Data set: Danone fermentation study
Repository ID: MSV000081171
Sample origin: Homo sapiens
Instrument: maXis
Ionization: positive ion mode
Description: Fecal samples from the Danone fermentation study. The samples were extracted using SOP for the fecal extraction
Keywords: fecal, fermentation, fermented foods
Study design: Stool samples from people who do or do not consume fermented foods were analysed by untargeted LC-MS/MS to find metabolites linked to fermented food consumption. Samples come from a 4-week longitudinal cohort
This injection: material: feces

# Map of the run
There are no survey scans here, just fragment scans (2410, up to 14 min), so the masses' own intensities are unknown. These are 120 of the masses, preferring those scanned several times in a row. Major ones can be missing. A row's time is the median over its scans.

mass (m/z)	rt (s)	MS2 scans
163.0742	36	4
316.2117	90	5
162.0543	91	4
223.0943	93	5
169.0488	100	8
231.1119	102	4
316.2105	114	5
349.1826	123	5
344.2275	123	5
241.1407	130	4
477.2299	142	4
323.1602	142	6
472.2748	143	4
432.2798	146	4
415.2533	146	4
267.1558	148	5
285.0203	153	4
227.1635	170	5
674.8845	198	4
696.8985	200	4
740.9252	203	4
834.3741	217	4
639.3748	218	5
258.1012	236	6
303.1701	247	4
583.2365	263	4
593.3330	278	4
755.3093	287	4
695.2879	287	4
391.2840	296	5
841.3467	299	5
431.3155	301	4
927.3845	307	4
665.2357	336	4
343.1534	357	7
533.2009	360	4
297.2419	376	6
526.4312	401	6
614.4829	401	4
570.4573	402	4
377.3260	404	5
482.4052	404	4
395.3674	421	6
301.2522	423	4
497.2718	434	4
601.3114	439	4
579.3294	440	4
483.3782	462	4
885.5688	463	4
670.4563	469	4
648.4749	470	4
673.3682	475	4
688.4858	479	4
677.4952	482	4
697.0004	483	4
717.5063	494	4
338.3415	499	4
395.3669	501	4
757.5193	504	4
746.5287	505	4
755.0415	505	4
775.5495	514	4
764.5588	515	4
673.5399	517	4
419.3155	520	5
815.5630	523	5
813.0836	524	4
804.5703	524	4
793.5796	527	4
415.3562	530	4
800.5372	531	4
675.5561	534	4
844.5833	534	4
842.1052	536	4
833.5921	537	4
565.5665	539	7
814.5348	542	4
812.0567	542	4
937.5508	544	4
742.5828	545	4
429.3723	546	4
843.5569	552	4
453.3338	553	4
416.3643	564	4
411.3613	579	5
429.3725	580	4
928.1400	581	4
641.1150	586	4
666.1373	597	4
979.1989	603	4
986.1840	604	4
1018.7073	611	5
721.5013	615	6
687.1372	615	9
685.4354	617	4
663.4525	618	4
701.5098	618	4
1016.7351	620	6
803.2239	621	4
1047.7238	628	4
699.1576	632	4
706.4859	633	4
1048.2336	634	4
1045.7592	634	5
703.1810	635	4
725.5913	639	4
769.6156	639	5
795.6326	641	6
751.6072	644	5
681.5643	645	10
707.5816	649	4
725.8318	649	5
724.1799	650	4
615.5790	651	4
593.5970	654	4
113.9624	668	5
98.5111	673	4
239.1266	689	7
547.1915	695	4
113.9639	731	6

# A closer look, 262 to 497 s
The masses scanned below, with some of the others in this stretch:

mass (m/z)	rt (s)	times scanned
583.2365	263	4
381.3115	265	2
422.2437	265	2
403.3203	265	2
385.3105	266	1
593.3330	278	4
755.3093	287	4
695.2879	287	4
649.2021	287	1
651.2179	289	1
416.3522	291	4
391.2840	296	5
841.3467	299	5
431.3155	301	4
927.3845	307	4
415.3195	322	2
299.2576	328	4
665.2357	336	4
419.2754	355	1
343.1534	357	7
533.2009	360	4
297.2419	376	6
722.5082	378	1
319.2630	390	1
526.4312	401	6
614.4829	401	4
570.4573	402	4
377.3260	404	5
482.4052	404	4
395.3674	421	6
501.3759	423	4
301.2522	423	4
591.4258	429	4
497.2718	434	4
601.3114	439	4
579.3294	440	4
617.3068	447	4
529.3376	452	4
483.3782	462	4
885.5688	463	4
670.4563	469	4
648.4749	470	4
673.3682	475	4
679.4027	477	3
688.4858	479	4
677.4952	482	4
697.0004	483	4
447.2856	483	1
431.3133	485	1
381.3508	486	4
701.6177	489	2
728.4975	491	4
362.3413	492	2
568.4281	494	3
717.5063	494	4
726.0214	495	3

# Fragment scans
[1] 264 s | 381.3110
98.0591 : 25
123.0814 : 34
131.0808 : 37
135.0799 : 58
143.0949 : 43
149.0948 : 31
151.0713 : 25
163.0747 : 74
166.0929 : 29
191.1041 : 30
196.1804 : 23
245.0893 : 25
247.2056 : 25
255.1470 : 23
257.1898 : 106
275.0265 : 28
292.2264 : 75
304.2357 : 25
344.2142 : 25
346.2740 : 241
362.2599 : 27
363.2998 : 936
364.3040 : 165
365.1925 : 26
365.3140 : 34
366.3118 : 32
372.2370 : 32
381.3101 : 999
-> Assigned product ions: 363.2998 C22H39N2O2+, 346.2740 C22H36NO2+. Composition C22H41N2O3+; not identified further. Estimated probability 0.91.

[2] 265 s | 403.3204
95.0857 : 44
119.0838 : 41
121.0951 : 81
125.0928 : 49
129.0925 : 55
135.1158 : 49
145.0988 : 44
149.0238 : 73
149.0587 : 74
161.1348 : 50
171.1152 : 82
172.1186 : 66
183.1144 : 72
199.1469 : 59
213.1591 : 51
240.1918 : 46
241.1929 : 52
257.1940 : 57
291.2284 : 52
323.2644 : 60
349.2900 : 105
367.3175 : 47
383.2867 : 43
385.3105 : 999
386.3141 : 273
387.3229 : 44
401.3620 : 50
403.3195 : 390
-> Losses from the precursor: H2O to 385.3105, 3 H2O to 349.2900. Composition C26H43O3+; not identified further. A better scan would help confirm this. Estimated probability 0.96.

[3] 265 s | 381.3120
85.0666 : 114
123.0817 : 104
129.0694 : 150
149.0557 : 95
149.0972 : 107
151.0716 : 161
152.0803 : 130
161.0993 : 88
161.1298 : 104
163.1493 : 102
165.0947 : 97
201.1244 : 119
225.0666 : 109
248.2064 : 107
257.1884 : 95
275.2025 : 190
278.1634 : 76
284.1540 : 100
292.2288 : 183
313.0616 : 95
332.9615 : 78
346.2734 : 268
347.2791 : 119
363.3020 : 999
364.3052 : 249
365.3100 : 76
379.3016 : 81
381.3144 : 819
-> Losses from the precursor: H2O to 363.3020. Candidate ion formulas, none certain: C22H41N2O3+, score 0.56. If right, neutral C22H40N2O3, [M+H]+. Under C22H41N2O3+: fragments: 363.3020 C22H39N2O2+, 346.2734 C22H36NO2+.

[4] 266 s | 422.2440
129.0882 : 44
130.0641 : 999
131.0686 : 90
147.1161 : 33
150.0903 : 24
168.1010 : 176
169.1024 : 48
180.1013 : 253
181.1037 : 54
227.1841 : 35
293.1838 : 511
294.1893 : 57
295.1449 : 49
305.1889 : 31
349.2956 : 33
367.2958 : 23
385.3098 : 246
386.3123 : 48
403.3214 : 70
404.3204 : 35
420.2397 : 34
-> C25H32N3O3+; most likely C25H31N3O3 as [M+H]+. No structure assigned. A better scan would help confirm this. Estimated probability 0.84.

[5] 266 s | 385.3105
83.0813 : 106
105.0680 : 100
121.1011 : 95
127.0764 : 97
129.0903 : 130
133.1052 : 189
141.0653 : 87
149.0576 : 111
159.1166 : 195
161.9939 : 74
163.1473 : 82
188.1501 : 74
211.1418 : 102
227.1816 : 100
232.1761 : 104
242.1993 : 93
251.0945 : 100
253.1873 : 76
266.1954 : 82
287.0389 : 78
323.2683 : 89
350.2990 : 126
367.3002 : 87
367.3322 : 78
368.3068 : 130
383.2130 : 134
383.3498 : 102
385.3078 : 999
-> Losses from the precursor: H2O to 367.3002. Peaks explained: 367.3002 C26H39O+, 159.1166 C12H15+, 129.0903 C7H13O2+, 121.1011 C9H13+. Best ion formula, uncertain: C26H41O2+.

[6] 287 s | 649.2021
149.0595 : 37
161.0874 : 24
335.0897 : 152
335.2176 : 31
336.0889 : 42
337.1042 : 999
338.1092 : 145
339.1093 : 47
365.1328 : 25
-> Candidate ion formulas, none certain: C33H33N2O12+, score 0.11.

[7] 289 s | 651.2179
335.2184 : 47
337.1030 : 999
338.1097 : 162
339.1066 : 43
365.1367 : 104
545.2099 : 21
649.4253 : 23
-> Peaks explained: 339.1066 C16H19O8+, 337.1030 C18H18NaO5+. Composition C36H36NaO10+; not identified further. Estimated probability 0.98.

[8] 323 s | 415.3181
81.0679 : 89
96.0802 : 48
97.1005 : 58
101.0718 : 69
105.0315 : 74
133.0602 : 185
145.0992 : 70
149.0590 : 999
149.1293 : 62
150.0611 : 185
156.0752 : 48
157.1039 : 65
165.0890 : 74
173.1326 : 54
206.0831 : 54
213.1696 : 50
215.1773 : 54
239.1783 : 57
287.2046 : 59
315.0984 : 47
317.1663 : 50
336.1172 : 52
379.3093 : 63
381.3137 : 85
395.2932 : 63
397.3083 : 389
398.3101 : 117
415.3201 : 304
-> Losses from the precursor: H2O to 397.3083. Best ion formula, uncertain: C27H43O3+. A better scan would help confirm this. Estimated probability 0.89.

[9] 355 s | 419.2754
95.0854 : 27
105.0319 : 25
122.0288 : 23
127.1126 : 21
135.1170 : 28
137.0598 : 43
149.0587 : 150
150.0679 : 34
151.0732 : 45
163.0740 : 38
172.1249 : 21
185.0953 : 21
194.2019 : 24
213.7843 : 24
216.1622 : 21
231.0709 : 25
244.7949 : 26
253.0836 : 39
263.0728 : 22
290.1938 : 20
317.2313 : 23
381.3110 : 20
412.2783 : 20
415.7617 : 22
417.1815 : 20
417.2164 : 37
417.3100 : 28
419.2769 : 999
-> By mass alone: 135.1170 C10H15+, 95.0854 C7H11+.

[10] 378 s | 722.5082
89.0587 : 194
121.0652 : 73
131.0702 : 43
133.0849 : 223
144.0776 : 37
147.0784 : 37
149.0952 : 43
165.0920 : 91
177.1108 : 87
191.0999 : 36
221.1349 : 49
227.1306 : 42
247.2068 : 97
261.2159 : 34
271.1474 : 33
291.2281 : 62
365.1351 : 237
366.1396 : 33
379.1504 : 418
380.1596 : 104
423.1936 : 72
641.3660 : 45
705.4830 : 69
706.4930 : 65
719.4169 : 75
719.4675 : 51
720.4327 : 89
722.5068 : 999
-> Losses from the precursor: NH3 to 705.4830. Composition C37H72NO12+; not identified further. A better scan would help confirm this.

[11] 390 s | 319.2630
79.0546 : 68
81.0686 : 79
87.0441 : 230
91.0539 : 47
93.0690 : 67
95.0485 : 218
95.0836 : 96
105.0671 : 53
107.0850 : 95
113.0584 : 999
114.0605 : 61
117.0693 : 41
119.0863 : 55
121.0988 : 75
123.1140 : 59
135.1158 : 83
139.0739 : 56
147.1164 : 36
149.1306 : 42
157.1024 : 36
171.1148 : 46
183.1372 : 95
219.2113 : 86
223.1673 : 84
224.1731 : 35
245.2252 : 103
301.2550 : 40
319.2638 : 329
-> Best ion formula, uncertain: C21H35O2+. A better scan would help confirm this.

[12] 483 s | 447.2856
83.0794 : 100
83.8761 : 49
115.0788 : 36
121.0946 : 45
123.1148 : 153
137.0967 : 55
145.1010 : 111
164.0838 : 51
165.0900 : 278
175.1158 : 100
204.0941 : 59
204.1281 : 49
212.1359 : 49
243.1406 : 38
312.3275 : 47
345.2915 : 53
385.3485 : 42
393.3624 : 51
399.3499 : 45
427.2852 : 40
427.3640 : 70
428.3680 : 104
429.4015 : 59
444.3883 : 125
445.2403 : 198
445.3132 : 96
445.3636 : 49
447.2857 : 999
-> By mass alone: 145.1010 C11H13+, 137.0967 C9H13O+.

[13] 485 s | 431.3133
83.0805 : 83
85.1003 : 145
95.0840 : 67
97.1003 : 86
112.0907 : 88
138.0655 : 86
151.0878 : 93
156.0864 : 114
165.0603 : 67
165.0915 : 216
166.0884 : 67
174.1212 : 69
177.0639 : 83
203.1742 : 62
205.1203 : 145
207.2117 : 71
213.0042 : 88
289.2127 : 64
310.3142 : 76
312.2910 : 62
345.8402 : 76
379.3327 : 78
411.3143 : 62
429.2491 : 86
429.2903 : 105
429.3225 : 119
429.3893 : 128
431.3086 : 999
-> By mass alone: 165.0915 C10H13O2+, 138.0655 C6H8N3O+, 97.1003 C7H13+, 85.1003 C6H13+.

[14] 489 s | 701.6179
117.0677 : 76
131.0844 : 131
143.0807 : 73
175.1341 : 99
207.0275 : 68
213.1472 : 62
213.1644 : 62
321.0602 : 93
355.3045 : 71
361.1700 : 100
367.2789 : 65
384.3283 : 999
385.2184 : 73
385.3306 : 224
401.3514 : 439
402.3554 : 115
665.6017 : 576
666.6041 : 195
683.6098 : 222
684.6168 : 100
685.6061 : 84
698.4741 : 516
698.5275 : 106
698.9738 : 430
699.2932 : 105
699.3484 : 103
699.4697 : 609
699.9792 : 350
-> Losses from the precursor: H2O to 683.6098. Assigned ions: 683.6098 C44H79N2O3+, 401.3514 C26H45N2O+. Best ion formula, uncertain: C44H81N2O4+.

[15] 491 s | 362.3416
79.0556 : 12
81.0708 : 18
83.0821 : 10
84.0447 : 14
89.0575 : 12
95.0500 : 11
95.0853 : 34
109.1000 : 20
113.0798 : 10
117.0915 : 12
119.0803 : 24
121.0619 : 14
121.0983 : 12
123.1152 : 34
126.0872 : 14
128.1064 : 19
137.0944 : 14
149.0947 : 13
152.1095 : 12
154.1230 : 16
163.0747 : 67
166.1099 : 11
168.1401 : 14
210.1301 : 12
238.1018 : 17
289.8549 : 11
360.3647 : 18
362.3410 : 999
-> Best ion formula, uncertain: C24H44NO+. A better scan would help confirm this.

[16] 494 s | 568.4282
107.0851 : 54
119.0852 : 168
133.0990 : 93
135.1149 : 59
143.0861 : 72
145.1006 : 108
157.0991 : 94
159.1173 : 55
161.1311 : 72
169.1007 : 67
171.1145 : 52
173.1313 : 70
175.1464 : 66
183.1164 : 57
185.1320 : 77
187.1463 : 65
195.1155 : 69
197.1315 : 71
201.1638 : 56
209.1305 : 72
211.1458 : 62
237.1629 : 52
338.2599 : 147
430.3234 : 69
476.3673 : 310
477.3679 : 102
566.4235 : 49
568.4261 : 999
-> By mass alone: 173.1313 C13H17+, 169.1007 C13H13+, 145.1006 C11H13+, 143.0861 C11H11+, 119.0852 C9H11+.

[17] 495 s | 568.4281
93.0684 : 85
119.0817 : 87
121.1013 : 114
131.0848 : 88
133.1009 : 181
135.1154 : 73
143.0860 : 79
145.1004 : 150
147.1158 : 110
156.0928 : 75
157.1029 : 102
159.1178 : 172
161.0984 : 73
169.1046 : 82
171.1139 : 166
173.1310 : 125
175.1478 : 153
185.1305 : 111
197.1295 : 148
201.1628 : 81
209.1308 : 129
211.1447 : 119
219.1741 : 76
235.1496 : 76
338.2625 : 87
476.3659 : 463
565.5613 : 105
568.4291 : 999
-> By mass alone: 147.1158 C11H15+, 145.1004 C11H13+, 133.1009 C10H13+, 131.0848 C10H11+, 121.1013 C9H13+.

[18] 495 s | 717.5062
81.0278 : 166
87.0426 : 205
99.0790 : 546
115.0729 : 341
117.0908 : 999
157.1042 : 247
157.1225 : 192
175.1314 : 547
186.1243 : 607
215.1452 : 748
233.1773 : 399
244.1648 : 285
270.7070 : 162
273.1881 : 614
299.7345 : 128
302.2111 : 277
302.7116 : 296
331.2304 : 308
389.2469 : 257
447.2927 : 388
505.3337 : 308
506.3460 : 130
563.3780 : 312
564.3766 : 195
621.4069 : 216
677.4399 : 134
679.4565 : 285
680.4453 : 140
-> By mass alone: 157.1225 C9H17O2+.

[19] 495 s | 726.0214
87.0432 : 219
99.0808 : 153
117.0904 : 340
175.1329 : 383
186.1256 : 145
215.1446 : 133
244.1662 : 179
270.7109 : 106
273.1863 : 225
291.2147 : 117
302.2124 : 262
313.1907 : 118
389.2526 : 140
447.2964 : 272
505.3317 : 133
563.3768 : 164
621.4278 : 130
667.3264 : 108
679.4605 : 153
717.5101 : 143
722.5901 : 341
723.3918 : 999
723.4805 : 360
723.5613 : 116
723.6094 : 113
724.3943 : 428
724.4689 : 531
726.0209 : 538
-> By mass alone: 99.0808 C6H11O+, 87.0432 C4H7O2+.

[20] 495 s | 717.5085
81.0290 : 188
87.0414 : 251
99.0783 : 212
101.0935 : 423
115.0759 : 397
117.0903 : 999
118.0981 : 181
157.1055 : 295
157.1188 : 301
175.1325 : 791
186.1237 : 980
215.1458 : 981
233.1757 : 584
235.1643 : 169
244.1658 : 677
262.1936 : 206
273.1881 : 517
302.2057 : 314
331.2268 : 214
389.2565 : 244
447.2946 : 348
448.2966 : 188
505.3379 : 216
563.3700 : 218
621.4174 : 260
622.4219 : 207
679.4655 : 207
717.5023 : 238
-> By mass alone: 118.0981 C4H12N3O+, 115.0759 C6H11O2+.

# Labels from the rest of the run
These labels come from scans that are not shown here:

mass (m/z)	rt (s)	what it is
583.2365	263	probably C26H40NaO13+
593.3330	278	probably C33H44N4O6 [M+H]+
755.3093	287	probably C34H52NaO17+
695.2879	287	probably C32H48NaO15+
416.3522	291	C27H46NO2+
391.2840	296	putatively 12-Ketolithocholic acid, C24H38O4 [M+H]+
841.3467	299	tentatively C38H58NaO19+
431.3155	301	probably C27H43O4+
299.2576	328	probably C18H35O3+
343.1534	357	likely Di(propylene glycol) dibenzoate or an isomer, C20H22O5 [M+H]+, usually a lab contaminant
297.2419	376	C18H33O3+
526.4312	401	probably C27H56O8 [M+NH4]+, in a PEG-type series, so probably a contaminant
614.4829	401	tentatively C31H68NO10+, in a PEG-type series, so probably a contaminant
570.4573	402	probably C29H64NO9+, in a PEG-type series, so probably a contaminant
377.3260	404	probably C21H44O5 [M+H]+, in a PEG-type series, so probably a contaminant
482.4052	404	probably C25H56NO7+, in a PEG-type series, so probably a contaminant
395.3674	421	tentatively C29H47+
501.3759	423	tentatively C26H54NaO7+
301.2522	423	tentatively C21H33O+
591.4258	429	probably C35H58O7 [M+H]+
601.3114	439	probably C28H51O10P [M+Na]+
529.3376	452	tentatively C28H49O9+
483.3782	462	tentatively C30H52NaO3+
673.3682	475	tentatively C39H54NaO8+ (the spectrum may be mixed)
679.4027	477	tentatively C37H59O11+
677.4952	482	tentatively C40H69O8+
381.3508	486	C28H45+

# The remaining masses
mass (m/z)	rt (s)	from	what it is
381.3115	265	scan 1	C22H41N2O3+
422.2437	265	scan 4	probably C25H31N3O3 [M+H]+
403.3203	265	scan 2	probably C26H43O3+
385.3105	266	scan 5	tentatively C26H41O2+
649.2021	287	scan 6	unknown
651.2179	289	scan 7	C36H36NaO10+
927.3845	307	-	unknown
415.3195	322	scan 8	tentatively C27H43O3+
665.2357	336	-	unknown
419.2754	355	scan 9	unknown
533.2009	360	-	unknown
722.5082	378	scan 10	probably C37H72NO12+, in a PEG-type series, so probably a contaminant
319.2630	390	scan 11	tentatively C21H35O2+
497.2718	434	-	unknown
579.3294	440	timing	probably [M+H]+ of the molecule that gives 601.3114 (C28H51O10P)
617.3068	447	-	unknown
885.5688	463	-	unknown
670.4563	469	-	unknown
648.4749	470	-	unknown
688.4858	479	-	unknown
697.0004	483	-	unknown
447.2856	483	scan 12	unknown
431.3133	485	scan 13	unknown
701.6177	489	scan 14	tentatively C44H81N2O4+
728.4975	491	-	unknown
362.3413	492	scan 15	tentatively C24H44NO+
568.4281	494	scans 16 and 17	unknown
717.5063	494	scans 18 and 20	unknown
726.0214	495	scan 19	unknown

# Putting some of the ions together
- At 439 s, 2 masses probably come from one molecule, C28H51O10P: 601.3114 [M+Na]+ and 579.3294 [M+H]+.